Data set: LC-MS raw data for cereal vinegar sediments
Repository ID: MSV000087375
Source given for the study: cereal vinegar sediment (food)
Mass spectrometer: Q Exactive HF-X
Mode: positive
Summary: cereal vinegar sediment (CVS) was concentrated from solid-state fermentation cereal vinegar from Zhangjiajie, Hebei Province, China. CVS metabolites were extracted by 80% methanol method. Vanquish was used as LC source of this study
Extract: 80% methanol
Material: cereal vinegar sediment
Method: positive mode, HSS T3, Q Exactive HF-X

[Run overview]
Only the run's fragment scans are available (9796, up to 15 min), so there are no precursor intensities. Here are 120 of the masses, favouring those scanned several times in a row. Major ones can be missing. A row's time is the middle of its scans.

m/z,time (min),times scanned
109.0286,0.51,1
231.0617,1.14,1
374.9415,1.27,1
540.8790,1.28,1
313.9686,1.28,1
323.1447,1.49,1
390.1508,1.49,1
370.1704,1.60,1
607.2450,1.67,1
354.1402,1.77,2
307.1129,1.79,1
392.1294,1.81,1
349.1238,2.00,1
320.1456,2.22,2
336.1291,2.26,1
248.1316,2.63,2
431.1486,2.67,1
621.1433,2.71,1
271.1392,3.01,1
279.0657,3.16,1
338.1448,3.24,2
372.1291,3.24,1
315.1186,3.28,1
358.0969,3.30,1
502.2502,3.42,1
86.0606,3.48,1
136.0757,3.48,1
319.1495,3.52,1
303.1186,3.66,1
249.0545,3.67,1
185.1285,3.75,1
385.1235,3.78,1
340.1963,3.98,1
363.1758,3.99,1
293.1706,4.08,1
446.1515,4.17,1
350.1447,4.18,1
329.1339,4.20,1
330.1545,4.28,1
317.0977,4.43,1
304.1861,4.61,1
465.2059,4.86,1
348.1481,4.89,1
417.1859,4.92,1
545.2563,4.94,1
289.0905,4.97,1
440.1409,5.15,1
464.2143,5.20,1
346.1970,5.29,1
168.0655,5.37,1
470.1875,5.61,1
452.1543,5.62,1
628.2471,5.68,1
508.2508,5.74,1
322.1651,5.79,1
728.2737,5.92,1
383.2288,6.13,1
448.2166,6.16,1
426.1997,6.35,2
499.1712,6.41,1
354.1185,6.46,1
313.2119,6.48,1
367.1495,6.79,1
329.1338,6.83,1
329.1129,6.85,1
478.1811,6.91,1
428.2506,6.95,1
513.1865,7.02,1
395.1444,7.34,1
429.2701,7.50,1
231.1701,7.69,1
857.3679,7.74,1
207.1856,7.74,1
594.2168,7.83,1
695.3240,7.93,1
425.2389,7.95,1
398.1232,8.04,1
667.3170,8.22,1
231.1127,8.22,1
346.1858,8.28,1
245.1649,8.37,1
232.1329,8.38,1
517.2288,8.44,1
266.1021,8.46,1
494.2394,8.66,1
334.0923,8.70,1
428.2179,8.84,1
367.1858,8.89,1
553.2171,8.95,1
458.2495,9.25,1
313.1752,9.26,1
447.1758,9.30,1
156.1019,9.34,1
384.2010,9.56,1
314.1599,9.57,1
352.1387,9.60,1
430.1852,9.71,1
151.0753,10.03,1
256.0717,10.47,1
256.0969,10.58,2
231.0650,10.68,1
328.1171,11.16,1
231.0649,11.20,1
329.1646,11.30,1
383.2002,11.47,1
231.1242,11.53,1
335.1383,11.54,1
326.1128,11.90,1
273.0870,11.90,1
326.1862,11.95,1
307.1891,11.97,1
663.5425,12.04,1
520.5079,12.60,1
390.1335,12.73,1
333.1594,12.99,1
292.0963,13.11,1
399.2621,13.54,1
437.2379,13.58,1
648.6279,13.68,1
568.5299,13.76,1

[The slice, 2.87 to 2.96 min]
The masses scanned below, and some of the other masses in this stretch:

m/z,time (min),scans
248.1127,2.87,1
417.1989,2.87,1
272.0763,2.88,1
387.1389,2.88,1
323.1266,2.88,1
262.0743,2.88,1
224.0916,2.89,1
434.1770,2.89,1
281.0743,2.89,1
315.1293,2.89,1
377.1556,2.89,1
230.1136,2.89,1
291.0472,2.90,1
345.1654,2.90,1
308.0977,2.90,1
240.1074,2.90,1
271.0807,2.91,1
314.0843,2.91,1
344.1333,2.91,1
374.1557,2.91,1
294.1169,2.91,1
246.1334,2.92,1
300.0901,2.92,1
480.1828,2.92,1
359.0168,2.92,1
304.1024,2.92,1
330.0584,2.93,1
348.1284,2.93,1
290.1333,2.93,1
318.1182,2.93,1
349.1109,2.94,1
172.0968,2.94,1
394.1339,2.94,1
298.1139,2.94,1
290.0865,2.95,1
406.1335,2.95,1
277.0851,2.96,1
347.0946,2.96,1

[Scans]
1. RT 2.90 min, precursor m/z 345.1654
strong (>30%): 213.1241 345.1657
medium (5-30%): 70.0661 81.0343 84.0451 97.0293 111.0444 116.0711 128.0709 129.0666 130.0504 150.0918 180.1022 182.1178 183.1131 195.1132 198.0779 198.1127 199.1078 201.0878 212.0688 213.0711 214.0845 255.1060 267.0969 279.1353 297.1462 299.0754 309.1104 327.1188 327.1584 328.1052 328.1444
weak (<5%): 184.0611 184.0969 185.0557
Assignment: Ion formula probably C15H25N2O7+. Confidence 0.82.
Fragment ions:
345.1657 C15H25N2O7+ (precursor)
297.1462 C14H21N2O5+ (loss of CH4O2)
279.1353 C14H19N2O4+
214.0845 C10H14O5+•
213.1241 C10H17N2O3+
212.0688 C10H12O5+•
201.0878 C8H13N2O4+
199.1078 C9H15N2O3+
198.1127 C10H16NO3+
198.0779 C9H12NO4+
195.1132 C10H15N2O2+
185.0557 C7H9N2O4+
184.0969 C9H14NO3+
184.0611 C8H10NO4+
183.1131 C9H15N2O2+
182.1178 C10H16NO2+
180.1022 C10H14NO2+
150.0918 C9H12NO+
130.0504 C5H8NO3+
129.0666 C5H9N2O2+
128.0709 C6H10NO2+
116.0711 C5H10NO2+
111.0444 C6H7O2+
97.0293 C5H5O2+
84.0451 C4H6NO+
81.0343 C5H5O+
70.0661 C4H8N+

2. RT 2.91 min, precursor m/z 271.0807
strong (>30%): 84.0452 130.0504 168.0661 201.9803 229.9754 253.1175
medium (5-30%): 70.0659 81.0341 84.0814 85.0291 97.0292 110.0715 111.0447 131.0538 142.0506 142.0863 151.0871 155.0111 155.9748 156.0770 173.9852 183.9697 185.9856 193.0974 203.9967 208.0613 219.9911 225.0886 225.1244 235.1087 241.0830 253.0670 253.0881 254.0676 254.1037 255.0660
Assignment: Low-mass fragments fit 168.0661 C8H10NO3+, 156.0770 C6H10N3O2+, 151.0871 C8H11N2O+, 142.0506 C6H8NO3+, 130.0504 C5H8NO3+, 111.0447 C6H7O2+, 110.0715 C5H8N3+, 97.0292 C5H5O2+, 85.0291 C4H5O2+, 84.0814 C5H10N+, 84.0452 C4H6NO+, 81.0341 C5H5O+, 70.0659 C4H8N+. Formula: undetermined. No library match.

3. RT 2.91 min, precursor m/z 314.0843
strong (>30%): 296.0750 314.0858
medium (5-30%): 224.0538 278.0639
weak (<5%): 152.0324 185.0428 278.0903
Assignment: Composition C11H17NNaO8+; not identified further. Confidence 0.99.
Fragment ions:
314.0858 C11H17NNaO8+ (precursor)
296.0750 C11H15NNaO7+ (loss of H2O)
224.0538 C8H11NNaO5+ (loss of C3H6O3)

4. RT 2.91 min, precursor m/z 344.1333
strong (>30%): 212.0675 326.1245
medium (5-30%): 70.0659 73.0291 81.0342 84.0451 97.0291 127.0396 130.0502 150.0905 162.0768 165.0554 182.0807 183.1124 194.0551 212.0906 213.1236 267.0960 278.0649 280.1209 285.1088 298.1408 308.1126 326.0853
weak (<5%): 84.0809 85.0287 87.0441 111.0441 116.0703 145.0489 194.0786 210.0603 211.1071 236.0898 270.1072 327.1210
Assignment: Precursor loses H2O to 326.1245. Low-mass fragments fit 162.0768 C6H12NO4+, 130.0502 C5H8NO3+, 127.0396 C6H7O3+, 97.0291 C5H5O2+, 84.0451 C4H6NO+, 81.0342 C5H5O+, 73.0291 C3H5O2+, 70.0659 C4H8N+. Formula: undetermined. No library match.

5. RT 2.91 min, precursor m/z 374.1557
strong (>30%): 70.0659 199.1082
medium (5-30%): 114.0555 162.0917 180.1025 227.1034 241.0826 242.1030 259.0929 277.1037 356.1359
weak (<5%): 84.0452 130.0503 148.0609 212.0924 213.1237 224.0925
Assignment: Tentatively Pro-Glu-Glu, O=C(O)CCC(NC(=O)C(CCC(=O)O)NC(=O)C1CCCN1)C(=O)O or a related isomer (C15H23N3O8, [M+H]+). Confidence 0.52.
Candidates for C15H23N3O8 [M+H]+, with the chance of each:
0.29 Pro-Glu-Glu, O=C(O)CCC(NC(=O)C(CCC(=O)O)NC(=O)C1CCCN1)C(=O)O
0.71 none of these
Fragment ions:
277.1037 C10H17N2O7+ (loss of C5H7NO)
259.0929 C10H15N2O6+
242.1030 C11H16NO5+
241.0826 C10H13N2O5+
227.1034 C10H15N2O4+
199.1082 C9H15N2O3+
180.1025 C10H14NO2+
162.0917 C10H12NO+
148.0609 C5H10NO4+
114.0555 C5H8NO2+
70.0659 C4H8N+

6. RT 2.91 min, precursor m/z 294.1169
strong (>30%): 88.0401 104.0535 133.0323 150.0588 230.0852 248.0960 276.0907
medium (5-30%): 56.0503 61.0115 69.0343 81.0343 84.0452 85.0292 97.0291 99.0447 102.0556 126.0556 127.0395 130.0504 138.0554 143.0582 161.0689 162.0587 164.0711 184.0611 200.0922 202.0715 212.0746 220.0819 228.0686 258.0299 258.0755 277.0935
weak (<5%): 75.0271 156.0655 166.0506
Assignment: Low-mass fragments fit 138.0554 C7H8NO2+, 130.0504 C5H8NO3+, 127.0395 C6H7O3+, 126.0556 C6H8NO2+, 102.0556 C4H8NO2+, 99.0447 C5H7O2+, 97.0291 C5H5O2+, 88.0401 C3H6NO2+, 85.0292 C4H5O2+, 84.0452 C4H6NO+, 81.0343 C5H5O+, 69.0343 C4H5O+, 56.0503 C3H6N+. Formula: undetermined. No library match.

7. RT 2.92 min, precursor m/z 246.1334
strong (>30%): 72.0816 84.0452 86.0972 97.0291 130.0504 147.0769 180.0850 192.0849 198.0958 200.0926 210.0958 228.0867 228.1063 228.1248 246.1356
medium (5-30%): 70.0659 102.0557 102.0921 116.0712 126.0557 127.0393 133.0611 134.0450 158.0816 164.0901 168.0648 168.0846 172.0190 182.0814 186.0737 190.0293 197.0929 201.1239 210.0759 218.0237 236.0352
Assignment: Precursor loses H2O to 228.1248, C2H6O to 200.0926. Low-mass fragments fit 158.0816 C7H12NO3+, 130.0504 C5H8NO3+, 127.0393 C6H7O3+, 126.0557 C6H8NO2+, 116.0712 C5H10NO2+, 102.0921 C5H12NO+, 102.0557 C4H8NO2+, 97.0291 C5H5O2+, 86.0972 C5H12N+, 84.0452 C4H6NO+, 72.0816 C4H10N+, 70.0659 C4H8N+. Formula: undetermined. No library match.

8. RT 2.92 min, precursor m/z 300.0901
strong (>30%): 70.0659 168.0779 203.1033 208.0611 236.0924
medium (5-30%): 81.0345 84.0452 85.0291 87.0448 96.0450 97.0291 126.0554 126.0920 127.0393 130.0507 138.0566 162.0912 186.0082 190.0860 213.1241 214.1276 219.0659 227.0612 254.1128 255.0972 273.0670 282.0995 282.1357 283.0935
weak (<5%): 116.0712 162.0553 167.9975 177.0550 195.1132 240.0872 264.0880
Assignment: Low-mass fragments fit 130.0507 C5H8NO3+, 127.0393 C6H7O3+, 126.0920 C7H12NO+, 126.0554 C6H8NO2+, 97.0291 C5H5O2+, 96.0450 C5H6NO+, 87.0448 C4H7O2+, 85.0291 C4H5O2+, 84.0452 C4H6NO+, 81.0345 C5H5O+, 70.0659 C4H8N+. Formula: undetermined. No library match.

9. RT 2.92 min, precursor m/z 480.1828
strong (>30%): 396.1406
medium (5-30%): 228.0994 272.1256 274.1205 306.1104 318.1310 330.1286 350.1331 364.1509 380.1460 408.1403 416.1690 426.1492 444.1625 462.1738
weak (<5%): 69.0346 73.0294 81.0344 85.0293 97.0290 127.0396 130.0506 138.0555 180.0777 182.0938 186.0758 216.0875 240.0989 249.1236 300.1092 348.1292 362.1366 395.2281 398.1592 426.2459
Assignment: C18H30N3O12+; most likely C18H29N3O12 as [M+H]+. No structure assigned. Confidence 0.72.
Fragment ions:
462.1738 C18H28N3O11+ (loss of H2O)
444.1625 C18H26N3O10+ (loss of 2 H2O)
416.1690 C17H26N3O9+ (loss of CH2O2 + H2O)
408.1403 C15H24N2O11+•
396.1406 C17H22N3O8+
380.1460 C17H22N3O7+
364.1509 C17H22N3O6+
318.1310 C12H20N3O7+
272.1256 C11H18N3O5+
228.0994 C9H14N3O4+

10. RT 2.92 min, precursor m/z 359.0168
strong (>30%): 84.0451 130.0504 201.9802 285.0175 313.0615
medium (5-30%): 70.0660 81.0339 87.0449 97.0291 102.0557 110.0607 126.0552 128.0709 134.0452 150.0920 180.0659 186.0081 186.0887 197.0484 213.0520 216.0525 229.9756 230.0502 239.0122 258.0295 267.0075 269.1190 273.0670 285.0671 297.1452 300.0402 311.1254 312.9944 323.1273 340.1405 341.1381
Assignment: Precursor loses C2H2O3 to 285.0175, C5H7NO3 to 229.9756. Low-mass fragments fit 150.0920 C9H12NO+, 130.0504 C5H8NO3+, 128.0709 C6H10NO2+, 126.0552 C6H8NO2+, 110.0607 C6H8NO+, 102.0557 C4H8NO2+, 97.0291 C5H5O2+, 87.0449 C4H7O2+, 84.0451 C4H6NO+, 81.0339 C5H5O+, 70.0660 C4H8N+. Formula: undetermined. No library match.

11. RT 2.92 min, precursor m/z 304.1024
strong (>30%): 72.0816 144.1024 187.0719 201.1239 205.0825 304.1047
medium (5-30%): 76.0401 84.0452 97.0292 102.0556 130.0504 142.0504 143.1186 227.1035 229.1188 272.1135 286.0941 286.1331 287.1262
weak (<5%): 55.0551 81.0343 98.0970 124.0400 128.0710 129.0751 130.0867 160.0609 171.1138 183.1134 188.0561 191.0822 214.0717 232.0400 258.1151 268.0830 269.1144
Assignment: Precursor loses C6H10O5 to 142.0504. Low-mass fragments fit 144.1024 C7H14NO2+, 142.0504 C6H8NO3+, 130.0504 C5H8NO3+, 102.0556 C4H8NO2+, 97.0292 C5H5O2+, 84.0452 C4H6NO+, 76.0401 C2H6NO2+, 72.0816 C4H10N+. Formula: undetermined. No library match.

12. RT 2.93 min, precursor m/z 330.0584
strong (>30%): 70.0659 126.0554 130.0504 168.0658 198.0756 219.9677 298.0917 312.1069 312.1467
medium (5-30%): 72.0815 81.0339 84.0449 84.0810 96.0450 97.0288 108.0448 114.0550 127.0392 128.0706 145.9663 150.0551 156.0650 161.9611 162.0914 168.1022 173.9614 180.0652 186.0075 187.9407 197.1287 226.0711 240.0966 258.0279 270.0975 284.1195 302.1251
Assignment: Low-mass fragments fit 130.0504 C5H8NO3+, 126.0554 C6H8NO2+, 114.0550 C5H8NO2+, 108.0448 C6H6NO+, 97.0288 C5H5O2+, 96.0450 C5H6NO+, 84.0810 C5H10N+, 84.0449 C4H6NO+, 81.0339 C5H5O+, 72.0815 C4H10N+, 70.0659 C4H8N+. Formula: undetermined. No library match.

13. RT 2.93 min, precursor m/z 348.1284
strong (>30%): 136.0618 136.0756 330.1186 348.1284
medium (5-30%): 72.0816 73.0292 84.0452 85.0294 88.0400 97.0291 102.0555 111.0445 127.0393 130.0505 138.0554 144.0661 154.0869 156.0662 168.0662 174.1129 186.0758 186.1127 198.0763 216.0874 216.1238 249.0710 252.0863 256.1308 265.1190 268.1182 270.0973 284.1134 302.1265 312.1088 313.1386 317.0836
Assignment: Ion formula probably C14H22NO9+. Another ion of the same compound would help confirm this. Confidence 0.78.
Fragment ions:
348.1284 C14H22NO9+ (precursor)
330.1186 C14H20NO8+ (loss of H2O)
312.1088 C14H18NO7+ (loss of 2 H2O)
284.1134 C13H18NO6+ (loss of CH2O2 + H2O)
268.1182 C13H18NO5+ (loss of CH4O4)
216.1238 C10H18NO4+
216.0874 C9H14NO5+
198.0763 C9H12NO4+
186.1127 C9H16NO3+
174.1129 C8H16NO3+
168.0662 C8H10NO3+
156.0662 C7H10NO3+
154.0869 C8H12NO2+
144.0661 C6H10NO3+
138.0554 C7H8NO2+
136.0756 C8H10NO+
136.0618 C4H10NO4+
130.0505 C5H8NO3+
127.0393 C6H7O3+
111.0445 C6H7O2+
102.0555 C4H8NO2+
97.0291 C5H5O2+
88.0400 C3H6NO2+
85.0294 C4H5O2+
84.0452 C4H6NO+
73.0292 C3H5O2+
72.0816 C4H10N+

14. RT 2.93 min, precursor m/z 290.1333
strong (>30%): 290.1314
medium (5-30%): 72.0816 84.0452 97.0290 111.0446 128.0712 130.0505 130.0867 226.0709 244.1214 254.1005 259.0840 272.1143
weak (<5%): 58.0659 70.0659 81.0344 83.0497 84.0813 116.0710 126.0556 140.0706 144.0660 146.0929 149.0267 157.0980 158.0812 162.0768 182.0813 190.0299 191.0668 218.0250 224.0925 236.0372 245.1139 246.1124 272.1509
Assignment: Low-mass fragments fit 162.0768 C6H12NO4+, 146.0929 C5H12N3O2+, 144.0660 C6H10NO3+, 130.0867 C6H12NO2+, 130.0505 C5H8NO3+, 128.0712 C6H10NO2+, 126.0556 C6H8NO2+, 116.0710 C5H10NO2+, 111.0446 C6H7O2+, 97.0290 C5H5O2+, 84.0813 C5H10N+, 84.0452 C4H6NO+, 83.0497 C5H7O+, 81.0344 C5H5O+, 72.0816 C4H10N+, 70.0659 C4H8N+, 58.0659 C3H8N+. Formula: undetermined. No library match.

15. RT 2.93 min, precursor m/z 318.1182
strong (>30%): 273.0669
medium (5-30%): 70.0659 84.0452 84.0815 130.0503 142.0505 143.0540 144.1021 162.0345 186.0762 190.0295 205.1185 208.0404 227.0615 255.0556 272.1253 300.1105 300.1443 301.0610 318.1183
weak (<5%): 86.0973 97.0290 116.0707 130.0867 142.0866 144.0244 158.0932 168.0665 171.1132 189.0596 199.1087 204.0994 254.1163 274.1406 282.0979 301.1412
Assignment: Ion formula probably C13H20NO8+. Another ion of the same compound would help confirm this. Some main peaks are unassigned, so the spectrum may be mixed.

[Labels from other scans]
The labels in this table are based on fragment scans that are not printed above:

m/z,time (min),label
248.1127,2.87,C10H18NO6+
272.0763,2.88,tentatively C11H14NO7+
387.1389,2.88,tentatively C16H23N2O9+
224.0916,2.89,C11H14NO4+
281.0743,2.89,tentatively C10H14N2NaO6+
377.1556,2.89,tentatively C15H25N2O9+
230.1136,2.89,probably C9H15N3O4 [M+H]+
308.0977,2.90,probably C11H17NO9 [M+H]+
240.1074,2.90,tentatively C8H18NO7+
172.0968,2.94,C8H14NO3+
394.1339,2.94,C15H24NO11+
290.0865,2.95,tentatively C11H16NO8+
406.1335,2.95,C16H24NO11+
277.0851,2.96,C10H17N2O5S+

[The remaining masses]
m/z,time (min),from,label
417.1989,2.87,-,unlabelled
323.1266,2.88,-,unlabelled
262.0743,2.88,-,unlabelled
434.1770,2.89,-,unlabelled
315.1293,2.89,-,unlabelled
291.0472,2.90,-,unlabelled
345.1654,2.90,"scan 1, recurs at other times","tentatively C15H25N2O7+ (perhaps background, or a peak's tail)"
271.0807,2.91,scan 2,unlabelled
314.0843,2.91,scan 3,C11H17NNaO8+
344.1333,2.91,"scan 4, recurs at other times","unlabelled (perhaps background, or a peak's tail)"
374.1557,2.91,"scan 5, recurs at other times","tentatively Pro-Glu-Glu or an isomer, C15H23N3O8 [M+H]+ (perhaps background, or a peak's tail)"
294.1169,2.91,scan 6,unlabelled
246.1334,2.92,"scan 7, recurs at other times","unlabelled (perhaps background, or a peak's tail)"
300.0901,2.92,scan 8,unlabelled
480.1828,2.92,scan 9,probably C18H29N3O12 [M+H]+
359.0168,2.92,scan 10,unlabelled
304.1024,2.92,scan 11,unlabelled
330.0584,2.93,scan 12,unlabelled
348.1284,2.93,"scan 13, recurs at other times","tentatively C14H22NO9+ (perhaps background, or a peak's tail)"
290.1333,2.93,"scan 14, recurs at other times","unlabelled (perhaps background, or a peak's tail)"
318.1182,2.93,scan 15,tentatively C13H20NO8+ (the spectrum may be mixed)
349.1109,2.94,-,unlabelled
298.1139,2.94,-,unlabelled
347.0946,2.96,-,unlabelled